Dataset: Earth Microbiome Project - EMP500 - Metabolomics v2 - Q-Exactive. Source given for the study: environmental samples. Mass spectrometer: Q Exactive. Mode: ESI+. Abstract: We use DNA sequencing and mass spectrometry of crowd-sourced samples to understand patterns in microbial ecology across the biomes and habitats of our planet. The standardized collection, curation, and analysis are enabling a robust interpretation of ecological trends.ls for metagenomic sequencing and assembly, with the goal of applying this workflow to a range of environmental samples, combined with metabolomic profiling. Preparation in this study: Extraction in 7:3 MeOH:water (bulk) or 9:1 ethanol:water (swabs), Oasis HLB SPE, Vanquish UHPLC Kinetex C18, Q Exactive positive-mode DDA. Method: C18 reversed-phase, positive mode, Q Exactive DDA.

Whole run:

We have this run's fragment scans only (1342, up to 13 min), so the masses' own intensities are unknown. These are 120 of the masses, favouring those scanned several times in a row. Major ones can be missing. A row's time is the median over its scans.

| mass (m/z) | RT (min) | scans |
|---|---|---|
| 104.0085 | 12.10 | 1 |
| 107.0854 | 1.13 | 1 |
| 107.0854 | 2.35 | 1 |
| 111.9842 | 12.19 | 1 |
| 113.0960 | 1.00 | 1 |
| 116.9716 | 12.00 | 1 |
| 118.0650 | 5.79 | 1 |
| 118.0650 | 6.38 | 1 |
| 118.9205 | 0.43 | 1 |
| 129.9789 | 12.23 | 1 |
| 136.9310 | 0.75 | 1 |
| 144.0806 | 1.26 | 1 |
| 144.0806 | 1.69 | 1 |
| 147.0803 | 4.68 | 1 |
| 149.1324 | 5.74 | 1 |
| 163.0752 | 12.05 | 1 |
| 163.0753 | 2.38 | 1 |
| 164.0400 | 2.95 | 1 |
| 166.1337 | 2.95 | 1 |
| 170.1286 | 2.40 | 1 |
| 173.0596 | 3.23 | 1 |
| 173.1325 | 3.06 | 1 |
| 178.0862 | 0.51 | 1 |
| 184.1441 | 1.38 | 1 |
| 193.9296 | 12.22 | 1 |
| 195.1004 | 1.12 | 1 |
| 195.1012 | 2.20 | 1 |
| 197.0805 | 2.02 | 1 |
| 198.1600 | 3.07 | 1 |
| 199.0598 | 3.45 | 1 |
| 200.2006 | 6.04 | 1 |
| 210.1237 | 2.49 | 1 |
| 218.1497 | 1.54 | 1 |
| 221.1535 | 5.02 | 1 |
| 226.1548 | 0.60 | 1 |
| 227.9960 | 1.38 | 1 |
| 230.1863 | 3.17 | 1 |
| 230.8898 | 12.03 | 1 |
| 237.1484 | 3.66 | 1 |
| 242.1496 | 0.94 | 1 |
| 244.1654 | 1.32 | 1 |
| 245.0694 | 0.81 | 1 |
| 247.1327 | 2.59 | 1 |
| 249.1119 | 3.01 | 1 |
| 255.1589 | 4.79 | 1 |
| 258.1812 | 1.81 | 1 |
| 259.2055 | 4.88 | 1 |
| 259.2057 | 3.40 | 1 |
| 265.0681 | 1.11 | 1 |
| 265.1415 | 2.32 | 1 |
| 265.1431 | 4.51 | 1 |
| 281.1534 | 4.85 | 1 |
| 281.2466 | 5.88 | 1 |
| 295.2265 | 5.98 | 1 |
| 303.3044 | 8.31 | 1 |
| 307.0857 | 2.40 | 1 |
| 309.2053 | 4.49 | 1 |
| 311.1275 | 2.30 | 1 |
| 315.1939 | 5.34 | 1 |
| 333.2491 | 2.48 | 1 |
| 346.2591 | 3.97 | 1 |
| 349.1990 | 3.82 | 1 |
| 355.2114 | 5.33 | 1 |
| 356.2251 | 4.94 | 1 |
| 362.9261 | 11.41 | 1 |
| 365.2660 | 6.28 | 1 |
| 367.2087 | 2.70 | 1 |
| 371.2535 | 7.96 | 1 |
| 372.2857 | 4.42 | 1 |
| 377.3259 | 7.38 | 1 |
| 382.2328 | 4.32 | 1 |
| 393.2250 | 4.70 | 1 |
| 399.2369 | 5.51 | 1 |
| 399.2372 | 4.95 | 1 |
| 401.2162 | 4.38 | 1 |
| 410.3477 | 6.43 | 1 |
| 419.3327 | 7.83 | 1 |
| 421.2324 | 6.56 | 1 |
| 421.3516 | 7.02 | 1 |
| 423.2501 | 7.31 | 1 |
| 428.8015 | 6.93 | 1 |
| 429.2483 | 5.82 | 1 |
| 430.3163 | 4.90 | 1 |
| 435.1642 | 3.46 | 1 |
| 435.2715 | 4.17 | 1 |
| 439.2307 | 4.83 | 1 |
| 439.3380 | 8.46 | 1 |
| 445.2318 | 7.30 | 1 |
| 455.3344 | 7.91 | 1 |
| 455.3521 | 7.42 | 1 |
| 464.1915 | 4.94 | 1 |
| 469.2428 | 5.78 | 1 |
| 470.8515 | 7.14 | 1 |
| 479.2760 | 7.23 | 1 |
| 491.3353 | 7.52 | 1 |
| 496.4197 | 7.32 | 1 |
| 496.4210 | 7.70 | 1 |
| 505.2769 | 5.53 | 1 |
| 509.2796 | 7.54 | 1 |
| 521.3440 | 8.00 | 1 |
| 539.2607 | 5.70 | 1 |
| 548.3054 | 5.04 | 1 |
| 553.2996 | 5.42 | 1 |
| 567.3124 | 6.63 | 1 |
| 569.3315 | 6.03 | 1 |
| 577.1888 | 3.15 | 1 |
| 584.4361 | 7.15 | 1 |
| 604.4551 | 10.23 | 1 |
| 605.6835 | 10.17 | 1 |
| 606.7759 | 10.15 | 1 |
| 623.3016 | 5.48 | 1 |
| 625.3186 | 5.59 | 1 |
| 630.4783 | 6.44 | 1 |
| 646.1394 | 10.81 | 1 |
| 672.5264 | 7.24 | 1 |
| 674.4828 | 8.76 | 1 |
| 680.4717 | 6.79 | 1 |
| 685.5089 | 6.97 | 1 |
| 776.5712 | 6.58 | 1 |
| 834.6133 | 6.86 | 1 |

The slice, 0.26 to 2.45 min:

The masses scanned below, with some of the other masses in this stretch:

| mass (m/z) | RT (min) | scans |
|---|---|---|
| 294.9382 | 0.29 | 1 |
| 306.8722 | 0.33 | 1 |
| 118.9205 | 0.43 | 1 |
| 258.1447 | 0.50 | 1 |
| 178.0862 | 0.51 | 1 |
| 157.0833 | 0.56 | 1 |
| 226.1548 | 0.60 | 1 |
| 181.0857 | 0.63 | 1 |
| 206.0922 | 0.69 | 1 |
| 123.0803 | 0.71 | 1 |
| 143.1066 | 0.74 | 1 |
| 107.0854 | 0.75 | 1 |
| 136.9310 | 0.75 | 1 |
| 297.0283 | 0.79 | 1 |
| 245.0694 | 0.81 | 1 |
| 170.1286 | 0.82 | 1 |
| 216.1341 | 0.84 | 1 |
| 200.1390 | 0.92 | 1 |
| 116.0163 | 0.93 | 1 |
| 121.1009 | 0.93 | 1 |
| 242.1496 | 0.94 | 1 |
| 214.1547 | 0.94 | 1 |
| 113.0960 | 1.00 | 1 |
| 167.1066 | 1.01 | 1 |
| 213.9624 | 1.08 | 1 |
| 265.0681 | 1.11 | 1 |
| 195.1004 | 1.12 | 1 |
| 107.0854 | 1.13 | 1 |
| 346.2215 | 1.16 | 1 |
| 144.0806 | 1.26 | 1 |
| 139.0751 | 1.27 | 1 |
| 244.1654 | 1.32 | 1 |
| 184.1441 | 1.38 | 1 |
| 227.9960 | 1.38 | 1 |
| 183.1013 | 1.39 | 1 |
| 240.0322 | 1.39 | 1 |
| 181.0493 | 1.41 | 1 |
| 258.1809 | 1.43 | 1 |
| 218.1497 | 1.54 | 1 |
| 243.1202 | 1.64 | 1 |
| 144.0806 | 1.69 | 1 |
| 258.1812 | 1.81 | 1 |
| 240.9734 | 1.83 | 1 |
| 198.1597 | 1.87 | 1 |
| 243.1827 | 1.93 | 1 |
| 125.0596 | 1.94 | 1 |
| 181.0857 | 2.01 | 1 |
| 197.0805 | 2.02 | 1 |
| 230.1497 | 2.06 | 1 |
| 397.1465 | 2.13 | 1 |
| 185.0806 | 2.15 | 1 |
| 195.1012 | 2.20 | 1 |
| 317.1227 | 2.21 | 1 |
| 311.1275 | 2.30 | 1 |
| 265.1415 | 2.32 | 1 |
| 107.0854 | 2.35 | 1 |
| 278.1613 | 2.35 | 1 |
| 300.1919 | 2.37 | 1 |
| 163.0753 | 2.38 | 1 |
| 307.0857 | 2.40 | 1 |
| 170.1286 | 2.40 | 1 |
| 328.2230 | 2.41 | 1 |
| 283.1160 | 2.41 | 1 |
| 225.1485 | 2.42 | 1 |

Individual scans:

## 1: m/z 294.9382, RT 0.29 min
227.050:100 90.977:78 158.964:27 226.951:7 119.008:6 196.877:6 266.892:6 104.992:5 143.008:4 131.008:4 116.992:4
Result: Reads as salt cluster ion. Estimated probability 0.95.

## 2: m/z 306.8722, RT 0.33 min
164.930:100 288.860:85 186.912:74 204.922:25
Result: Reads as inorganic or metal-containing ion. Estimated probability 0.80.

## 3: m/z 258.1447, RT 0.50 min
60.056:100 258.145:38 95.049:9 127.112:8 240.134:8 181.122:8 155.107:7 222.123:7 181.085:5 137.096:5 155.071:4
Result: Ion formula probably C11H20N3O4+. This scan alone may not settle the call. Estimated probability 0.81.

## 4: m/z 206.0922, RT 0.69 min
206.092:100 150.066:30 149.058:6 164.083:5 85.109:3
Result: Assigned ions: 164.083 C8H10N3O+, 150.066 C7H8N3O+. Ion C10H12N3O2+, likely [M+H]+ of C10H11N3O2; structure open. Estimated probability 0.98.

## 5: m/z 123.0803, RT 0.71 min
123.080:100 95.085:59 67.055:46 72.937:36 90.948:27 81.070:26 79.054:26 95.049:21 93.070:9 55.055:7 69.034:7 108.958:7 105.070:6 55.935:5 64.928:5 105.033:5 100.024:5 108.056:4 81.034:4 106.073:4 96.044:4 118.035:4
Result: Assigned product ions: 95.085 C7H11+, 81.070 C6H9+, 67.055 C5H7+. Ion formula C8H11O+; adduct and structure open. Estimated probability 1.00.

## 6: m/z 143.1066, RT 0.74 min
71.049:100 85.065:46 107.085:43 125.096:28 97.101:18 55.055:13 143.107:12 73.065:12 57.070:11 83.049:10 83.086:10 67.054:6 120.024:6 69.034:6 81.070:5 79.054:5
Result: Ion formula C8H15O2+; adduct and structure open. Estimated probability 1.00.

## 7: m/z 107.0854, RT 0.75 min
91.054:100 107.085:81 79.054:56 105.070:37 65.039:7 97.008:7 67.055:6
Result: Ion formula C8H11+; adduct and structure open. Estimated probability 1.00.

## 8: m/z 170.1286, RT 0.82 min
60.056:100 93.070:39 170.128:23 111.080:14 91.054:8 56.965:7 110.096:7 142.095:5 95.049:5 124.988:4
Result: Ion formula C8H16N3O+; adduct and structure open. Estimated probability 0.99.

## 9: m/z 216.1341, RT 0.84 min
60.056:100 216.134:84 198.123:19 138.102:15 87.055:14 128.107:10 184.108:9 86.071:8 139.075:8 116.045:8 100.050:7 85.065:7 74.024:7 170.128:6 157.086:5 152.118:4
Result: Ion C9H18N3O3+, likely [M+H]+ of C9H17N3O3; structure open. Estimated probability 0.97. Likely class: Carboxylic acids and derivatives.

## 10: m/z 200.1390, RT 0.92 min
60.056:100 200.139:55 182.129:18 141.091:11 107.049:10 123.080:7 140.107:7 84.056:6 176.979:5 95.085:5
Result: Ion C9H18N3O2+, likely [M+H]+ of C9H17N3O2; structure open. Estimated probability 0.73.

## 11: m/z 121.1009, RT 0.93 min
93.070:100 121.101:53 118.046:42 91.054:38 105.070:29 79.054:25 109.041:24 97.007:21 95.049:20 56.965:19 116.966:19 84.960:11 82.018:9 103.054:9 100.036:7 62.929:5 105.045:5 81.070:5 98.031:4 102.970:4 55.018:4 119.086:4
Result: Ion formula C9H13+; adduct and structure open. Estimated probability 0.99.

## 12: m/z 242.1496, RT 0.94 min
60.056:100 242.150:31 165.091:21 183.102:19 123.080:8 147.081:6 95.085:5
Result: Fragment formulas: 183.102 C10H15O3+, 165.091 C10H13O2+, 147.081 C10H11O+, 123.080 C8H11O+. Ion C11H20N3O3+, likely [M+H]+ of C11H19N3O3; structure open. Estimated probability 0.75.

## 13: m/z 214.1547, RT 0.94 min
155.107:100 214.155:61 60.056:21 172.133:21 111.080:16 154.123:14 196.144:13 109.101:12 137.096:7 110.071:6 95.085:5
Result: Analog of 4-guanidinobutanoic acid (NC(N)=NCCCC(=O)O); mass difference +68.0626, +C5H8. That gives C10H19N3O2 ([M+H]+). Treat the relationship as a lead only.

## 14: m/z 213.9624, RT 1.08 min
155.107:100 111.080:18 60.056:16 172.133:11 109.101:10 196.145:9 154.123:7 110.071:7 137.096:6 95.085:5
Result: No annotation.

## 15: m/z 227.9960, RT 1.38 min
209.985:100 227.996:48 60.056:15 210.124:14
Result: Ranked ion formulas (unconfirmed): C8H6NO5S+ 0.77. Top candidate: [M+H]+ of C8H5NO5S. Losses from the precursor: H2O to 209.985.

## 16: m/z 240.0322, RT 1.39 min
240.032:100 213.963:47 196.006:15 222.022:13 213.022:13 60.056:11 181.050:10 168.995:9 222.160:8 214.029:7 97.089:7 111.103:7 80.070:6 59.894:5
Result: Losses from the precursor: H2O to 222.022, HCN to 213.022.

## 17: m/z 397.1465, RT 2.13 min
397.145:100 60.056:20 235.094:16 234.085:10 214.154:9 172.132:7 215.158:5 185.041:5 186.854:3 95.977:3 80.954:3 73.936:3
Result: Peaks explained: 235.094 C11H16NaO4+, 185.041 C6H10NaO5+. Ion C17H26NaO9+, likely [M+Na]+ of C17H26O9; structure open. Estimated probability 0.98.
Chance of each structure for C17H26O9 [M+Na]+: Dihydrosyringin, COc1cc(CCCO)cc(OC)c1OC1OC(CO)C(O)C(O)C1O: 10% | not listed: 90%

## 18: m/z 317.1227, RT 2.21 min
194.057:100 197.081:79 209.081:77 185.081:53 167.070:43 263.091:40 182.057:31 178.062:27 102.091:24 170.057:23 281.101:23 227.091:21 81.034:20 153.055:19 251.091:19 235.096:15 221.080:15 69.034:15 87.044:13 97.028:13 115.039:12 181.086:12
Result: Ion C14H21O8+, likely [M+H]+ of C14H20O8; structure open. Estimated probability 0.97.

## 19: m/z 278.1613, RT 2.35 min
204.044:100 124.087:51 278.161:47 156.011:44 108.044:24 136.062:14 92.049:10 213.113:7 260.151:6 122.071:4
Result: Small ions: 136.062 C5H6N5+, 124.087 C6H10N3+, 92.049 C6H6N+.

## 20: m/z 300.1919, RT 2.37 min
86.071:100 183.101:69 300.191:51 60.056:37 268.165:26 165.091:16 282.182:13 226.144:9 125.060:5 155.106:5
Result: Fragment formulas: 268.165 C13H22N3O3+, 183.101 C10H15O3+, 165.091 C10H13O2+, 86.071 C3H8N3+. Ion formula probably C14H26N3O4+. Estimated probability 0.51.

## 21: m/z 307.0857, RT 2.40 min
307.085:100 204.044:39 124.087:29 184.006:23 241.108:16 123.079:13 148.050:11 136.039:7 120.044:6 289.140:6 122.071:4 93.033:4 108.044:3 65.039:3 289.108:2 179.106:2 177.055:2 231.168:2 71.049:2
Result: Fragments: 241.108 C13H13N4O+, 204.044 C6H10N3O3S+, 184.006 C7H6NO3S+, 148.050 C7H6N3O+, 136.039 C7H6NO2+, 124.087 C6H10N3+. Likely Cc1cc(C)nc(NS(=O)(=O)c2ccc(NC=O)cc2)n1 (C13H14N4O3S, [M+H]+). Estimated probability 0.72. Likely class: Benzene and substituted derivatives.
Chance of each structure for C13H14N4O3S [M+H]+: Cc1cc(C)nc(NS(=O)(=O)c2ccc(NC=O)cc2)n1: 72% | not listed: 28%

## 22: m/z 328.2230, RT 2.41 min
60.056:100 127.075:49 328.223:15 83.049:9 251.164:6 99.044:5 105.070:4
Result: Ion formula probably C16H30N3O4+. Estimated probability 0.87.

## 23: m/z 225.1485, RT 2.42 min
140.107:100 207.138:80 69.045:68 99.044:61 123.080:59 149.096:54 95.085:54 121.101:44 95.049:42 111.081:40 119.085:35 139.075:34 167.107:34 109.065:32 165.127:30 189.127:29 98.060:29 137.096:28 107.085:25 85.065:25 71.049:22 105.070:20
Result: Ion C13H21O3+, likely [M+H]+ of C13H20O3; structure open. Estimated probability 0.89.

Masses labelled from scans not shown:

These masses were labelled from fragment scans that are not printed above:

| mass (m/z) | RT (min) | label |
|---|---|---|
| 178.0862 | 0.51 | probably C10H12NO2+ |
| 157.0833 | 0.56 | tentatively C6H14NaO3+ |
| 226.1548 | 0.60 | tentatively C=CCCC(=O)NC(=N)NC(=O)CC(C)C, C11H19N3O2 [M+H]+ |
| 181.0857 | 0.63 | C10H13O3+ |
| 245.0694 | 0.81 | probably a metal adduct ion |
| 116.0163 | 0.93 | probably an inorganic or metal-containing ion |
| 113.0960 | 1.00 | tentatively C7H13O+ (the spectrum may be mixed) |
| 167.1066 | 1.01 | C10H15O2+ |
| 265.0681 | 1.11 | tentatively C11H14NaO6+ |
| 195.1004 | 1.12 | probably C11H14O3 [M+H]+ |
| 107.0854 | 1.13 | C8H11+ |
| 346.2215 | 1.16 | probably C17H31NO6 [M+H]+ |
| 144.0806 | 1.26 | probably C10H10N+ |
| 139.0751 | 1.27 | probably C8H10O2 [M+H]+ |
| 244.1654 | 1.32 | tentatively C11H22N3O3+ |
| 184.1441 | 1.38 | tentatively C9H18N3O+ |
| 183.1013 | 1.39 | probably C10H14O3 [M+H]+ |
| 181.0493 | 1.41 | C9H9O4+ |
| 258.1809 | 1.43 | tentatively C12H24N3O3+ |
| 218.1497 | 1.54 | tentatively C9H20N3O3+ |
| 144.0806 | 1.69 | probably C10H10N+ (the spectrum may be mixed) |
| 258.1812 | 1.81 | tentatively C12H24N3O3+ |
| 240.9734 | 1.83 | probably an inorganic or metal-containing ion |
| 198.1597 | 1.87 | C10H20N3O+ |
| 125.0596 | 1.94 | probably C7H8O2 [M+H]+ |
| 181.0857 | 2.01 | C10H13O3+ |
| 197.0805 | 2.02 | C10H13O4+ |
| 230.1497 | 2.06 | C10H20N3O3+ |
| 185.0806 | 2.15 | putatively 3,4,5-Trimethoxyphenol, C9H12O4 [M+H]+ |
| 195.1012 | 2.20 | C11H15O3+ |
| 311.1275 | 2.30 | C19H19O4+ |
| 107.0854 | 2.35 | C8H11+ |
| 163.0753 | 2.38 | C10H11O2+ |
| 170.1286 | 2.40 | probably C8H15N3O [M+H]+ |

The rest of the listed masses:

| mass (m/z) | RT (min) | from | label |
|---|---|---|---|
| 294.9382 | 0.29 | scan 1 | probably a salt cluster ion |
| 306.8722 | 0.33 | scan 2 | probably an inorganic or metal-containing ion |
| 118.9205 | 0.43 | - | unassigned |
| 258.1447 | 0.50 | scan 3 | tentatively C11H20N3O4+ |
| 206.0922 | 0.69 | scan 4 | probably C10H11N3O2 [M+H]+ |
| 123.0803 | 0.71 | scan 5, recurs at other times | C8H11O+ (perhaps background, or a peak's tail) |
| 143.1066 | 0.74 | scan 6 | C8H15O2+ |
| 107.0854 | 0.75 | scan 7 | C8H11+ |
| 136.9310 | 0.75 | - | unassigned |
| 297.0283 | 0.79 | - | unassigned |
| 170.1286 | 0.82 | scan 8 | C8H16N3O+ |
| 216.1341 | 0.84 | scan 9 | probably C9H17N3O3 [M+H]+ |
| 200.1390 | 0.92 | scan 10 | probably C9H17N3O2 [M+H]+ |
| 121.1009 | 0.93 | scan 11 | C9H13+ |
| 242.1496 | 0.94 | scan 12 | probably C11H19N3O3 [M+H]+ |
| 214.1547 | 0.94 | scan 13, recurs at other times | probably C10H19N3O2 [M+H]+ (perhaps background, or a peak's tail) |
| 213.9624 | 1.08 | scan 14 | unassigned |
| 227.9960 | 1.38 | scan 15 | unassigned |
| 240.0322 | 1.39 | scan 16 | unassigned |
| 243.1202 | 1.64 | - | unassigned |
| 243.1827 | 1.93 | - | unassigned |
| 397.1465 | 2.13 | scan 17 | probably C17H26O9 [M+Na]+ |
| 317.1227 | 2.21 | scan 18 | probably C14H20O8 [M+H]+ |
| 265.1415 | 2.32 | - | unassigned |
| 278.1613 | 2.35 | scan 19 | unassigned |
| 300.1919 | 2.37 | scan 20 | tentatively C14H26N3O4+ |
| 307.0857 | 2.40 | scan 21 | likely Cc1cc(C)nc(NS(=O)(=O)c2ccc(NC=O)cc2)n1, C13H14N4O3S [M+H]+ |
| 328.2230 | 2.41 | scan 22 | tentatively C16H30N3O4+ |
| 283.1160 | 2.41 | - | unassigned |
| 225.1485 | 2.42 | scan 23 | probably C13H20O3 [M+H]+ |